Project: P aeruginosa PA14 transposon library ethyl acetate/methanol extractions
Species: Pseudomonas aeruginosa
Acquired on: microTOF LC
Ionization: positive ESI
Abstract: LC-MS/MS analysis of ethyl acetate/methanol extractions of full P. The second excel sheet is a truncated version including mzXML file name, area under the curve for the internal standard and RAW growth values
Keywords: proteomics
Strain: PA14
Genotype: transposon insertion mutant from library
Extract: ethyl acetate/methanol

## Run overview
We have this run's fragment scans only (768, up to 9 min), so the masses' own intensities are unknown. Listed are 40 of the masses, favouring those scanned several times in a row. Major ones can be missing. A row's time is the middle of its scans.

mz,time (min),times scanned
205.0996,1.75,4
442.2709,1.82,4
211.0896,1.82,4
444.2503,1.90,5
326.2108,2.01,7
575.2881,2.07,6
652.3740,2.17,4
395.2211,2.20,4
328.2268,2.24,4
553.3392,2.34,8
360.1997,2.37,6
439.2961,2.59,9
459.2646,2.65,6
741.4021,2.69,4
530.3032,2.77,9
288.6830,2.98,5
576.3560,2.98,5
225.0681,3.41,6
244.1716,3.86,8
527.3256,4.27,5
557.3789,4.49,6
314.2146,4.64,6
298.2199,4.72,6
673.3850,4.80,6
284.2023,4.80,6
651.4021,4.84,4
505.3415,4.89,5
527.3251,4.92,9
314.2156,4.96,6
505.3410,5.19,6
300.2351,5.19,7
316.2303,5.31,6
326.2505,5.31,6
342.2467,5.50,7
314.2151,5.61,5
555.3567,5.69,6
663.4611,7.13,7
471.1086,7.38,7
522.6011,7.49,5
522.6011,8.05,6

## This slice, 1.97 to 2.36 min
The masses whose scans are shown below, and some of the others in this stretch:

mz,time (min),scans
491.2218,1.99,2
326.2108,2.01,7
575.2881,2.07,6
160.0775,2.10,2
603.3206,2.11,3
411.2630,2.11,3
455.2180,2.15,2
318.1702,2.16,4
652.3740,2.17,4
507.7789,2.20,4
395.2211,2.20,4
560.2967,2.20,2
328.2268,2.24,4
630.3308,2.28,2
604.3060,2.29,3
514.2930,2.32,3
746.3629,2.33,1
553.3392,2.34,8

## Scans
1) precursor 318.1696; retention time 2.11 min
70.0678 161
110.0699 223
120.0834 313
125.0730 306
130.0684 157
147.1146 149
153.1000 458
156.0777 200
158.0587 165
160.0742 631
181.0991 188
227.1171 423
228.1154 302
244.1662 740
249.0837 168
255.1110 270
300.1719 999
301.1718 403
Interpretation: Best ion formula, uncertain: C18H24NO4+. This scan alone may not settle the call. Some main peaks are unassigned, so the spectrum may be mixed.

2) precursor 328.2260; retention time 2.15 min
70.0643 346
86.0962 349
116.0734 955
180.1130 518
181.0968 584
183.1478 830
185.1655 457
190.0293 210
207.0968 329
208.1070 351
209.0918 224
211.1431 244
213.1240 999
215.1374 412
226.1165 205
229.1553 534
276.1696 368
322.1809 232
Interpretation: Best ion formula, uncertain: C16H30N3O4+. This scan alone may not settle the call.
Ranked candidates for C16H29N3O4 [M+H]+:
Diprotin B, CC(C)CC(NC(=O)C1CCCN1C(=O)C(N)C(C)C)C(=O)O, p=17%
CCC(C)C(NC(=O)C1CCCN1C(=O)C(N)C(C)C)C(=O)O, p=16%
Ile-Pro-Val, CCC(C)C(N)C(=O)N1CCCC1C(=O)NC(C(=O)O)C(C)C, p=4%
not listed, p=63%
Assigned peaks:
70.0643 C4H8N+
86.0962 C5H12N+
180.1130 C9H14N3O+
181.0968 C9H13N2O2+
183.1478 C10H19N2O+
185.1655 C10H21N2O+
211.1431 C11H19N2O2+
213.1240 C10H17N2O3+
215.1374 C10H19N2O3+
226.1165 C10H16N3O3+
229.1553 C11H21N2O3+ loss of C5H9NO
276.1696 C15H22N3O2+

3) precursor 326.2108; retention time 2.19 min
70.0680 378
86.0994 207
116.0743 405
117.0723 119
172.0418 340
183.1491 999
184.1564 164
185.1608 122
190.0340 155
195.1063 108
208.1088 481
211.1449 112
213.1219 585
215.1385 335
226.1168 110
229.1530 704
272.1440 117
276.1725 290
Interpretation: C16H28N3O4+; most likely C16H27N3O4 as [M+H]+. No structure assigned. This scan alone may not settle the call.
Ranked candidates for C16H27N3O4 [M+H]+:
Pro-Ile-Pro, CCC(C)C(NC(=O)C1CCCN1)C(=O)N1CCCC1C(=O)O, p=15%
Pro-Leu-Pro, CC(C)CC(NC(=O)C1CCCN1)C(=O)N1CCCC1C(=O)O, p=13%
Pro-Pro-Ile, CCC(C)C(NC(=O)C1CCCN1C(=O)C1CCCN1)C(=O)O, p=3%
not listed, p=69%
Assigned peaks:
183.1491 C10H19N2O+
208.1088 C10H14N3O2+
211.1449 C11H19N2O2+
213.1219 C10H17N2O3+
215.1385 C10H19N2O3+
226.1168 C10H16N3O3+
229.1530 C11H21N2O3+ loss of C5H7NO
276.1725 C15H22N3O2+

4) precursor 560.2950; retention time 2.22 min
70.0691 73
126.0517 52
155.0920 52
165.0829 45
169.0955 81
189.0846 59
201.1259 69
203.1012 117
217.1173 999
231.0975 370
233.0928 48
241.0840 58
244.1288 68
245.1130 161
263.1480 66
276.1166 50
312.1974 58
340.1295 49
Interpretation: C24H42N5O10+; most likely C24H41N5O10 as [M+H]+. No structure assigned. Class: Polypeptides. This scan alone may not settle the call.
Ranked candidates for C24H41N5O10 [M+H]+:
CCC(C)C(NC(=O)C(CCC(=O)O)NC(=O)C(N)C(C)O)C(=O)N1CCCC1C(=O)NC(C(=O)O)C(C)O (in silico), p=11%
CC(C)CC(NC(=O)C(CCC(=O)O)NC(=O)C(N)C(C)O)C(=O)N1CCCC1C(=O)NC(C(=O)O)C(C)O (in silico), p=7%
not listed, p=82%
Assigned peaks:
155.0920 C6H11N4O+
217.1173 C9H17N2O4+
231.0975 C9H15N2O5+
233.0928 C12H13N2O3+
244.1288 C10H18N3O4+
245.1130 C10H17N2O5+

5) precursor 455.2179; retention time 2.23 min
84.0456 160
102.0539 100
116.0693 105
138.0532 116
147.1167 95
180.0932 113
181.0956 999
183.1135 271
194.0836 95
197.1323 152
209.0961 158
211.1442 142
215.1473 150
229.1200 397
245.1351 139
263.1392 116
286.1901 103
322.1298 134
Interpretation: C20H31N4O8+; most likely C20H30N4O8 as [M+H]+. No structure assigned. This scan alone may not settle the call.
Ranked candidates for C20H30N4O8 [M+H]+:
CC(C)C(NC(=O)C1CCCN1C(=O)C(CCC(=O)O)NC(=O)C1CCC(=O)N1)C(=O)O (in silico), p=18%
not listed, p=82%
Assigned peaks:
84.0456 C4H6NO+
102.0539 C4H8NO2+
147.1167 C11H15+
181.0956 C9H13N2O2+
183.1135 C9H15N2O2+
197.1323 C15H17+
209.0961 C15H13O+
211.1442 C11H19N2O2+
263.1392 C14H19N2O3+
286.1901 C17H24N3O+
322.1298 C16H20NO6+

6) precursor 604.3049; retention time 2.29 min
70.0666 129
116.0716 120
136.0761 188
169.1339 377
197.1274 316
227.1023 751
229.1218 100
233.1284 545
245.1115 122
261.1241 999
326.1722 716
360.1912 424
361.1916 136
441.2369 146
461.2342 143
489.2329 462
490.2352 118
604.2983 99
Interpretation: Likely beta-casochemotide-1, CC(C)C(NC(=O)C1CCCN1C(=O)C(N)Cc1ccc(O)cc1)C(=O)NC(CCC(=O)O)C(=O)N1CCCC1C(=O)O or a close isomer (C29H41N5O9, [M+H]+).
Assigned peaks:
70.0666 C4H8N+
116.0716 C5H10NO2+
136.0761 C8H10NO+
169.1339 C9H17N2O+
197.1274 C10H17N2O2+
227.1023 C10H15N2O4+
229.1218 C15H17O2+
233.1284 C13H17N2O2+
261.1241 C14H17N2O3+
461.2342 C23H33N4O6+
489.2329 C24H33N4O7+
604.2983 C29H42N5O9+ (precursor)

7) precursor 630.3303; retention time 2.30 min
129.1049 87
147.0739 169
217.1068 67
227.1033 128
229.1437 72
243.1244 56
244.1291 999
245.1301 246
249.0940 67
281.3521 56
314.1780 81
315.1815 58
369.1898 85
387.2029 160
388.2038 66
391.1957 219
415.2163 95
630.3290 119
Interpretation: C30H44N7O8+; most likely C30H43N7O8 as [M+H]+. No structure assigned. This scan alone may not settle the call.
Ranked candidates for C30H43N7O8 [M+H]+:
NCCCCC(NC(=O)C1CCC(=O)N1)C(=O)NC(Cc1ccccc1)C(=O)N1CCCC1C(=O)NC(CCC(N)=O)C(=O)O (in silico), p=20%
not listed, p=80%

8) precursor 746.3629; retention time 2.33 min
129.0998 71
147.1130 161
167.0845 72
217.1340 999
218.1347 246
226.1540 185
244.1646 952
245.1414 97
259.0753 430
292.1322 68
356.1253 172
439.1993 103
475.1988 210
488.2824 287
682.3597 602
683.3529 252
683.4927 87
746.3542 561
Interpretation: Best ion formula, uncertain: C35H52N7O9S+. This scan alone may not settle the call.
Ranked candidates for C35H51N7O9S [M+H]+:
CS(=O)CCC(NC(=O)C1CCC(=O)N1)C(=O)N1CCCC1C(=O)NC(Cc1ccccc1)C(=O)N1CCCC1C(=O)NC(CCCCN)C(=O)O (in silico), p=10%
not listed, p=90%
Assigned peaks:
147.1130 C6H15N2O2+
217.1340 C13H17N2O+
226.1540 C11H20N3O2+
244.1646 C11H22N3O3+
746.3542 C35H52N7O9S+ (precursor)

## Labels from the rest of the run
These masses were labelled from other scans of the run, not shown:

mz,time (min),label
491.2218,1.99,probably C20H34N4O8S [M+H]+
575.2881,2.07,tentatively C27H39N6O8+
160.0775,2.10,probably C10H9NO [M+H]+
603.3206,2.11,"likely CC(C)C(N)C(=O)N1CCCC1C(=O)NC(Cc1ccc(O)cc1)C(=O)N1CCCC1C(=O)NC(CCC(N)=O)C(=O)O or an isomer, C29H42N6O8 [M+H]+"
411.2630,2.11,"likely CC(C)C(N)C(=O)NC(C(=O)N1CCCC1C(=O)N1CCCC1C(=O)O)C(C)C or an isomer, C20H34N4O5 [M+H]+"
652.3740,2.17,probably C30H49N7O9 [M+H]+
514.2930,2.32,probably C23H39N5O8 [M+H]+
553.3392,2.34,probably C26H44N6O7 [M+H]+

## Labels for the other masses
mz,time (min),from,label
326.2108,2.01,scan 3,probably C16H27N3O4 [M+H]+
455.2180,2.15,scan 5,probably C20H30N4O8 [M+H]+
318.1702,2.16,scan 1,tentatively C18H24NO4+ (the spectrum may be mixed)
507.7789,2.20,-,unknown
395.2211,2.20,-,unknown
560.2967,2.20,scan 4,probably C24H41N5O10 [M+H]+
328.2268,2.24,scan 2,tentatively C16H30N3O4+
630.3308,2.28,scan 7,probably C30H43N7O8 [M+H]+
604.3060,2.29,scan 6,"likely beta-casochemotide-1 or an isomer, C29H41N5O9 [M+H]+"
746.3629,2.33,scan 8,tentatively C35H52N7O9S+